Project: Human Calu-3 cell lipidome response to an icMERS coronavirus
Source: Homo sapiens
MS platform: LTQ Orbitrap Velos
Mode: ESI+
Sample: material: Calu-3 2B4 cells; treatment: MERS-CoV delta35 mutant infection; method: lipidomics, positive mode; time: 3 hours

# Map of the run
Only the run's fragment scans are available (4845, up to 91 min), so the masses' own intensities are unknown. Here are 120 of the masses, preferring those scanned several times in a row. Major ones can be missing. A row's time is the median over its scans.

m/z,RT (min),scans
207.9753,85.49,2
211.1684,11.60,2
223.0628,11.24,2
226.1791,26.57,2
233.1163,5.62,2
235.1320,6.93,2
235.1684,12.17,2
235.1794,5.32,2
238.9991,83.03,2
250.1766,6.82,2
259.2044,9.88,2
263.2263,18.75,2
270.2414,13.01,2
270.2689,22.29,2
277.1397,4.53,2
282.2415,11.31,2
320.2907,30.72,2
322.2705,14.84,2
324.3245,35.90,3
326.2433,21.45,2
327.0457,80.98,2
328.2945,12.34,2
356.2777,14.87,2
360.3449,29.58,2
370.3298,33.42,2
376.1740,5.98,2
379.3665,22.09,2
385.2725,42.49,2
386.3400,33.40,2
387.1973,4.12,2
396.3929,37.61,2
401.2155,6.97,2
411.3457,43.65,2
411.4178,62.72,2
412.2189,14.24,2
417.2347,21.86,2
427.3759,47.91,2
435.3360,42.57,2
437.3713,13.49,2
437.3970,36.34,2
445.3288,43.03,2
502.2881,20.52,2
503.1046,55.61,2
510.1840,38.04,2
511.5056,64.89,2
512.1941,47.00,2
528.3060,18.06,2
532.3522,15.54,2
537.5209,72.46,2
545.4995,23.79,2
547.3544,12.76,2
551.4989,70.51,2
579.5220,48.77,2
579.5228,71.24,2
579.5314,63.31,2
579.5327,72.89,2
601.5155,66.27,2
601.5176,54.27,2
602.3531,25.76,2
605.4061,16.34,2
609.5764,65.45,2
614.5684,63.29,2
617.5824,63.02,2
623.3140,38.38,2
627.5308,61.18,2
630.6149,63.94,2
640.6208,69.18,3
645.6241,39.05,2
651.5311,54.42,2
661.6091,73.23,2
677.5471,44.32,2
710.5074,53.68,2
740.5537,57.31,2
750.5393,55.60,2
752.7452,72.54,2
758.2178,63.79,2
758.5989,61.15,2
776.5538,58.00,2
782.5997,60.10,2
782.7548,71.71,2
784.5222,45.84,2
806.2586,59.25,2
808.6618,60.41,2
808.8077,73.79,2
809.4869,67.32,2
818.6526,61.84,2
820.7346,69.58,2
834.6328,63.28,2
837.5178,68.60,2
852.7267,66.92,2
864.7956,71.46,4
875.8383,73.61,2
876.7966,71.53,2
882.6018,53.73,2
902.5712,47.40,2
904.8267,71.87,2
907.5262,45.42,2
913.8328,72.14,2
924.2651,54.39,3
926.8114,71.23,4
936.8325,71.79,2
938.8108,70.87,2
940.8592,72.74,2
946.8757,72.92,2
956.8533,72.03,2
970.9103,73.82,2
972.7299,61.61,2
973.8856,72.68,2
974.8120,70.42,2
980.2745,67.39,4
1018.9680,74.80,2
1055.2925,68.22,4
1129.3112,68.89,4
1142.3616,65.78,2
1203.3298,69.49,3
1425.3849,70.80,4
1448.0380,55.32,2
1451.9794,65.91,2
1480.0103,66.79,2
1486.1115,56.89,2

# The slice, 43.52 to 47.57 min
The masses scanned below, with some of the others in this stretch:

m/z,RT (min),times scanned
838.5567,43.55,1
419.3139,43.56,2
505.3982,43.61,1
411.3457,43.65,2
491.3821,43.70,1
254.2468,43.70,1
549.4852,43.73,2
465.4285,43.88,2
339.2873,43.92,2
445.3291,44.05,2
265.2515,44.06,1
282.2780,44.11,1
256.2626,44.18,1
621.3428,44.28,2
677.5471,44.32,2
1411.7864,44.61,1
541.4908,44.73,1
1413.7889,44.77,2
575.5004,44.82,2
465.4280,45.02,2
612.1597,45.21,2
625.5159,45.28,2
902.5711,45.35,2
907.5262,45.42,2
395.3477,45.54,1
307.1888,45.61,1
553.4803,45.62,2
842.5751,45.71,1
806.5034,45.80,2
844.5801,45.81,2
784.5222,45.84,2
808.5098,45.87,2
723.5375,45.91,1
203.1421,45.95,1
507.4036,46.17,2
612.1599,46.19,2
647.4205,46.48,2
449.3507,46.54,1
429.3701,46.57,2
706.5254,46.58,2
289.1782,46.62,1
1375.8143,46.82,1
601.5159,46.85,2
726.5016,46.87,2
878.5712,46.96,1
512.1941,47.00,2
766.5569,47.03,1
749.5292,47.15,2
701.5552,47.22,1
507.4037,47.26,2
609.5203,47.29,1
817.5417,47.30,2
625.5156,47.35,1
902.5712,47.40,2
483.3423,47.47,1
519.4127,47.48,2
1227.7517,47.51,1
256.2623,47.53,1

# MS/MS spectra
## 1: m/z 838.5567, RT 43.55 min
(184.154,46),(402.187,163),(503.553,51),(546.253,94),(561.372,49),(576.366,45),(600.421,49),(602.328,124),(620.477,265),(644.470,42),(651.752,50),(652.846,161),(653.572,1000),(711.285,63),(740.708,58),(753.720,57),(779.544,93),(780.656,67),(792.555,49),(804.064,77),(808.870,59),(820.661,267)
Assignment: Ion formula probably C46H81NO10P+.
Fragment ions:
- 792.555: C45H79NO8P+
- 653.572: C40H77O6+
- 600.421: C29H63NO9P+
- 576.366: C29H55NO8P+
- 561.372: C33H54O5P+
- 503.553: C36H71+
- 402.187: C15H33NO9P+

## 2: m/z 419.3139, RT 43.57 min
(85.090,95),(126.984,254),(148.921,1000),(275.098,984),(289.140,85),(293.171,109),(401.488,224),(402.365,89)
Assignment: Composition C26H43O4+; not identified further. This scan alone may not settle the call. Some main peaks are unassigned, so the spectrum may be mixed.

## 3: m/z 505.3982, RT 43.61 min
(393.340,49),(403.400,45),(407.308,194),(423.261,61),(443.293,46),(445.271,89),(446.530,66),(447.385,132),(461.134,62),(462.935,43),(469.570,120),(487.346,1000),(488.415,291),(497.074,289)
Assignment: Ion formula probably C30H53N2O4+. This scan alone may not settle the call.

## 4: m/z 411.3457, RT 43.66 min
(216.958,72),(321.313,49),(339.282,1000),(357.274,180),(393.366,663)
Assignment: Ion formula probably C25H47O4+. This scan alone may not settle the call. Some main peaks are unassigned, so the spectrum may be mixed.

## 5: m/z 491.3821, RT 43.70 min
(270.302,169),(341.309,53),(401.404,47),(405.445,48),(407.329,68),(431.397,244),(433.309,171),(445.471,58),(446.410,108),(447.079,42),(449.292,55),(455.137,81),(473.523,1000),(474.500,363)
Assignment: Ion formula probably C29H51N2O4+. This scan alone may not settle the call.

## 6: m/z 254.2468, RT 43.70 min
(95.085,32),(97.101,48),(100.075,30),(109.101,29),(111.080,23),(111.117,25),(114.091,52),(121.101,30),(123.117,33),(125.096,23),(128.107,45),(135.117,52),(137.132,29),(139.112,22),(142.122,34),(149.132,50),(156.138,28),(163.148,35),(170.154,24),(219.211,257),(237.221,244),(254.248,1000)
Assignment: Tentatively the lipid FA 16:1 amide (C16H31NO, [M+H]+).
Fragment ions:
- 254.248: C16H32NO+ (precursor)
- 237.221: C16H29O+
- 219.211: C16H27+
- 170.154: C10H20NO+
- 156.138: C9H18NO+
- 142.122: C8H16NO+
- 139.112: C9H15O+
- 137.132: C10H17+
- 135.117: C10H15+
- 128.107: C7H14NO+
- 125.096: C8H13O+
- 123.117: C9H15+
- 121.101: C9H13+
- 114.091: C6H12NO+
- 111.117: C8H15+
- 111.080: C7H11O+
- 109.101: C8H13+
- 100.075: C5H10NO+
- 97.101: C7H13+
- 95.085: C7H11+

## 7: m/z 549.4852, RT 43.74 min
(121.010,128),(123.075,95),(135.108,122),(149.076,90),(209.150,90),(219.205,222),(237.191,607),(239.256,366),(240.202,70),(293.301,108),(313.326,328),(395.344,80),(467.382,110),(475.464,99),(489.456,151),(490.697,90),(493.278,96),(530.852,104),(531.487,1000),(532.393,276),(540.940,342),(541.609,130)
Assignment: Composition C35H65O4+; not identified further. This scan alone may not settle the call. Some main peaks are unassigned, so the spectrum may be mixed.

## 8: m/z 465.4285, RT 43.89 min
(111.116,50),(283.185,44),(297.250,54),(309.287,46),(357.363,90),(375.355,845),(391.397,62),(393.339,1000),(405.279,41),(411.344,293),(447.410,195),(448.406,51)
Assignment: Ion formula probably C30H57O3+. This ion alone may not settle the call. Some main peaks are unassigned, so the spectrum may be mixed.

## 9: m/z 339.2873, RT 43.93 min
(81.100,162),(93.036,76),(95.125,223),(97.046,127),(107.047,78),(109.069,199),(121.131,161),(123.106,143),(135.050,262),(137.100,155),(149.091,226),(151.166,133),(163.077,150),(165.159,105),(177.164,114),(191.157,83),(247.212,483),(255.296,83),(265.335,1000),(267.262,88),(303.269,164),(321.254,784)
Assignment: Composition C21H39O3+; not identified further. This scan alone may not settle the call. Some main peaks are unassigned, so the spectrum may be mixed.

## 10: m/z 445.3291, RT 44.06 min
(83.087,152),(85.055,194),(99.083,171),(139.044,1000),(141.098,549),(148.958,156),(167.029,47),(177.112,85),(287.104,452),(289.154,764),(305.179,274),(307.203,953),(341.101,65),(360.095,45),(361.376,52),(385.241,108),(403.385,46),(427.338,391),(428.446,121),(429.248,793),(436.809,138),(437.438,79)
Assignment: Ion formula probably C28H45O4+. This scan alone may not settle the call. Some main peaks are unassigned, so the spectrum may be mixed.

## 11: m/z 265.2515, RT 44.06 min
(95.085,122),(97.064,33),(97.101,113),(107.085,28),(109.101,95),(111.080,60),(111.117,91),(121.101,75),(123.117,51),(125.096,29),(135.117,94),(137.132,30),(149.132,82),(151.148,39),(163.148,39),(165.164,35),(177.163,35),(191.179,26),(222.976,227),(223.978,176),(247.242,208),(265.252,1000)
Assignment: Composition C18H33O+; not identified further. Likely class: Fatty Acyls.
Fragment ions:
- 265.252: C18H33O+ (precursor)
- 247.242: C18H31+
- 191.179: C14H23+
- 177.163: C13H21+
- 165.164: C12H21+
- 163.148: C12H19+
- 151.148: C11H19+
- 149.132: C11H17+
- 137.132: C10H17+
- 135.117: C10H15+
- 125.096: C8H13O+
- 123.117: C9H15+
- 121.101: C9H13+
- 111.117: C8H15+
- 111.080: C7H11O+
- 109.101: C8H13+
- 107.085: C8H11+
- 97.101: C7H13+
- 97.064: C6H9O+
- 95.085: C7H11+

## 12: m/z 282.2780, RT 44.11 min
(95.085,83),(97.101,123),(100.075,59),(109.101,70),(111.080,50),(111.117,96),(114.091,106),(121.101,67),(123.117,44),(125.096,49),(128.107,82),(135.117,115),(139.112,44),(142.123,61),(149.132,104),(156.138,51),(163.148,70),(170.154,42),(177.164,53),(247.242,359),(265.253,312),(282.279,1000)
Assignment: Tentatively the lipid FA 18:1 amide (C18H35NO, [M+H]+).
Fragment ions:
- 282.279: C18H36NO+ (precursor)
- 265.253: C18H33O+
- 247.242: C18H31+
- 170.154: C10H20NO+
- 156.138: C9H18NO+
- 149.132: C11H17+
- 142.123: C8H16NO+
- 139.112: C9H15O+
- 135.117: C10H15+
- 128.107: C7H14NO+
- 125.096: C8H13O+
- 123.117: C9H15+
- 121.101: C9H13+
- 114.091: C6H12NO+
- 111.117: C8H15+
- 111.080: C7H11O+
- 109.101: C8H13+
- 100.075: C5H10NO+
- 97.101: C7H13+
- 95.085: C7H11+

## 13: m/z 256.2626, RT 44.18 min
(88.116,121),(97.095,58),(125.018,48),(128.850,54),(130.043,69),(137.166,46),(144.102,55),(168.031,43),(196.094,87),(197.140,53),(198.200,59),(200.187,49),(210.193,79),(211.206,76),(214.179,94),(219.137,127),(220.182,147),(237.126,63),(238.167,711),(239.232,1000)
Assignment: Ion formula probably C16H34NO+. Some main peaks are unassigned, so the spectrum may be mixed.

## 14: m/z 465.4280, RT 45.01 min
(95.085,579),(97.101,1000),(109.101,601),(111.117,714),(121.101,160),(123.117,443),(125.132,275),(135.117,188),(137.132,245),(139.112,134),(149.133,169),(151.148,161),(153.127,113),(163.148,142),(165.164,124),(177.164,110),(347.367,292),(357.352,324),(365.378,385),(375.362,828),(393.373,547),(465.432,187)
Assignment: Ion formula probably C30H57O3+.
Fragment ions:
- 465.432: C30H57O3+ (precursor)
- 393.373: C26H49O2+
- 375.362: C26H47O+
- 365.378: C25H49O+
- 347.367: C25H47+
- 177.164: C13H21+
- 165.164: C12H21+
- 163.148: C12H19+
- 153.127: C10H17O+
- 151.148: C11H19+
- 149.133: C11H17+
- 139.112: C9H15O+
- 137.132: C10H17+
- 135.117: C10H15+
- 125.132: C9H17+
- 123.117: C9H15+
- 121.101: C9H13+
- 111.117: C8H15+
- 109.101: C8H13+
- 97.101: C7H13+
- 95.085: C7H11+

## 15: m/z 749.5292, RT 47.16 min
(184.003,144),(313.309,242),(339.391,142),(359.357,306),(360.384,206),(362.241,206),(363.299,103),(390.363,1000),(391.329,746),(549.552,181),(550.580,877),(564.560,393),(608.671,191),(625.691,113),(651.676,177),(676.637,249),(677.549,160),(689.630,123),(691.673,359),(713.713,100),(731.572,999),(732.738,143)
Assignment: Ion formula probably C40H78O10P+. This scan alone may not settle the call. Some main peaks are unassigned, so the spectrum may be mixed.

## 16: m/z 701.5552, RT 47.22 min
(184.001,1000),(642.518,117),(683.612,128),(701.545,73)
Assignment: Likely formula C39H77N2O6P ([M+H]+, ion C39H78N2O6P+). Likely class: Sphingolipids.
Fragment ions:
- 184.001: C3H7NO6P+

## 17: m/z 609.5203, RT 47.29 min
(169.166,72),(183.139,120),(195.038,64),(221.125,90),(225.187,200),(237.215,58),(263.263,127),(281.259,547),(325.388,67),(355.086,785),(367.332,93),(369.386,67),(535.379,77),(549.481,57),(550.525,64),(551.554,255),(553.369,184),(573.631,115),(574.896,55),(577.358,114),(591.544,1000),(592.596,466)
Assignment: Ion formula probably C41H69O3+. This ion alone may not settle the call. Some main peaks are unassigned, so the spectrum may be mixed.

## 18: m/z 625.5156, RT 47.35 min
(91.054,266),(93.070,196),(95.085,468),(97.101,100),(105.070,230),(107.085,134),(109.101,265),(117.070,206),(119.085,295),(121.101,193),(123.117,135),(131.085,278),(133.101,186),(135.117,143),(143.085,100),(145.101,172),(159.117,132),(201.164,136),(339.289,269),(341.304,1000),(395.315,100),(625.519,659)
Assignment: Ion formula probably C41H69O4+.
Fragment ions:
- 625.519: C41H69O4+ (precursor)
- 395.315: C24H43O4+
- 341.304: C21H41O3+
- 339.289: C21H39O3+
- 201.164: C15H21+
- 159.117: C12H15+
- 145.101: C11H13+
- 143.085: C11H11+
- 135.117: C10H15+
- 133.101: C10H13+
- 131.085: C10H11+
- 123.117: C9H15+
- 121.101: C9H13+
- 119.085: C9H11+
- 117.070: C9H9+
- 109.101: C8H13+
- 107.085: C8H11+
- 105.070: C8H9+
- 97.101: C7H13+
- 95.085: C7H11+
- 93.070: C7H9+
- 91.054: C7H7+

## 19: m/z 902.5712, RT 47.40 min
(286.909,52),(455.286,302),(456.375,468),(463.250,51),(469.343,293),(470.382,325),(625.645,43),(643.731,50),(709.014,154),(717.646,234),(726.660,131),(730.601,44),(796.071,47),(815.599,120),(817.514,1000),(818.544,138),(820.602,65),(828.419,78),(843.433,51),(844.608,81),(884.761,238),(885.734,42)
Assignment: Ion formula probably C47H85NO13P+. This scan alone may not settle the call.

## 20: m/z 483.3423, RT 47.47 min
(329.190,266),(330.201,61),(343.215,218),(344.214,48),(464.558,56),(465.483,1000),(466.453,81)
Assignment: Composition C29H48NaO4+; not identified further. This scan alone may not settle the call.

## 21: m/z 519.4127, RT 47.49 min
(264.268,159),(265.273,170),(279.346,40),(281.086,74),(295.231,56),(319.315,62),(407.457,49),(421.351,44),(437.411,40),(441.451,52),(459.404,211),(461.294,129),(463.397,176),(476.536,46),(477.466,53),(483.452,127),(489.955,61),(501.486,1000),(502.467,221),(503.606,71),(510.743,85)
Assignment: Ion formula probably C31H55N2O4+. This scan alone may not settle the call.

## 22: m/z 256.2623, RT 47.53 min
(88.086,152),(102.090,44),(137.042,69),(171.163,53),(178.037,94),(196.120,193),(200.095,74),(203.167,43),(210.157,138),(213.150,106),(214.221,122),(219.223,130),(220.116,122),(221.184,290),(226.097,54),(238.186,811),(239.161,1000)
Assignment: Composition C16H34NO+; not identified further. This scan alone may not settle the call. Some main peaks are unassigned, so the spectrum may be mixed.

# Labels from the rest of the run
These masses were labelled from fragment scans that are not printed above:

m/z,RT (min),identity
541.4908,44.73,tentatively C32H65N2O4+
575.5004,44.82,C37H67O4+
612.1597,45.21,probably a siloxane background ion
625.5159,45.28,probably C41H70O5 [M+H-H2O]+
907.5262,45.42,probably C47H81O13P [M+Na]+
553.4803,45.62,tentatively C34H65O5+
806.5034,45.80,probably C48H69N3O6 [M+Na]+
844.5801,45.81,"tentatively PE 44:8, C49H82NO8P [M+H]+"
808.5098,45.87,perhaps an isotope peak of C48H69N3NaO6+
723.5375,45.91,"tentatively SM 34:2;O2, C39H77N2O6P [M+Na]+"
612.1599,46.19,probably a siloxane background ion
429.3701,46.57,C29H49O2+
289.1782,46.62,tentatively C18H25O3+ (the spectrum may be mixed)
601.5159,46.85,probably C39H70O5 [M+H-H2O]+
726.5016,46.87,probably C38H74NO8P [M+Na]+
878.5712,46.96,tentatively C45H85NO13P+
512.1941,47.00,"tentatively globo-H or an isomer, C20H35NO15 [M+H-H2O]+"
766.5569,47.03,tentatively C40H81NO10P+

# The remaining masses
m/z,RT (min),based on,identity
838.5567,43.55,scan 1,tentatively C46H81NO10P+
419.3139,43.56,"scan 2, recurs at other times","probably C26H43O4+ (the spectrum may be mixed) (perhaps background, or a peak's tail)"
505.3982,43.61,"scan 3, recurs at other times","tentatively C30H53N2O4+ (perhaps background, or a peak's tail)"
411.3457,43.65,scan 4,tentatively C25H47O4+ (the spectrum may be mixed)
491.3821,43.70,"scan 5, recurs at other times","tentatively C29H51N2O4+ (perhaps background, or a peak's tail)"
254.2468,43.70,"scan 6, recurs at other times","tentatively FA 16:1 amide, C16H31NO [M+H]+ (perhaps background, or a peak's tail)"
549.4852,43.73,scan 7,probably C35H65O4+ (the spectrum may be mixed)
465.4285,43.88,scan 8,tentatively C30H57O3+ (the spectrum may be mixed)
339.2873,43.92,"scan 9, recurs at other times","probably C21H39O3+ (the spectrum may be mixed) (perhaps background, or a peak's tail)"
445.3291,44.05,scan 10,tentatively C28H45O4+ (the spectrum may be mixed)
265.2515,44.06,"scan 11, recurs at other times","C18H33O+ (perhaps background, or a peak's tail)"
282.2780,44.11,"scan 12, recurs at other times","tentatively FA 18:1 amide, C18H35NO [M+H]+, usually a lab contaminant (perhaps background, or a peak's tail)"
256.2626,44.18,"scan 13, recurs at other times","tentatively C16H34NO+ (the spectrum may be mixed) (perhaps background, or a peak's tail)"
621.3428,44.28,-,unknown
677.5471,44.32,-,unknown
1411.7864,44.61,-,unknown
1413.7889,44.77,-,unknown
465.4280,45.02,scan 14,tentatively C30H57O3+
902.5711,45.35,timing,probably [M+NH4]+ of the molecule that gives 907.5262 (C47H81O13P)
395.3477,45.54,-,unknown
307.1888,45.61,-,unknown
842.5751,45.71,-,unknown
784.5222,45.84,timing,probably [M+H]+ of the molecule that gives 806.5034 (C48H69N3O6)
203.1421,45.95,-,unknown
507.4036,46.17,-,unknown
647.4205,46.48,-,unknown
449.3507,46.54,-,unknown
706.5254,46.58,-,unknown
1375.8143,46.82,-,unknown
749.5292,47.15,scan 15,tentatively C40H78O10P+ (the spectrum may be mixed)
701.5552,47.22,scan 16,probably C39H77N2O6P [M+H]+
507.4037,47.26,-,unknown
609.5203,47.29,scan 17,tentatively C41H69O3+ (the spectrum may be mixed)
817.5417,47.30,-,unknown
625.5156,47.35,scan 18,tentatively C41H69O4+
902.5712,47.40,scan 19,tentatively C47H85NO13P+
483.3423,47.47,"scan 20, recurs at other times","probably C29H48NaO4+ (perhaps background, or a peak's tail)"
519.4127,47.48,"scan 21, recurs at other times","tentatively C31H55N2O4+ (perhaps background, or a peak's tail)"
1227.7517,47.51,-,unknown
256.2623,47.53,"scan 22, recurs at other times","probably C16H34NO+ (the spectrum may be mixed) (perhaps background, or a peak's tail)"

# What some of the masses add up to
- At 45.42 min, 2 masses probably come from one molecule, C47H81O13P: 907.5262 [M+Na]+ and 902.5711 [M+NH4]+.
- At 45.80 min, 2 masses probably come from one molecule, C48H69N3O6: 806.5034 [M+Na]+ and 784.5222 [M+H]+.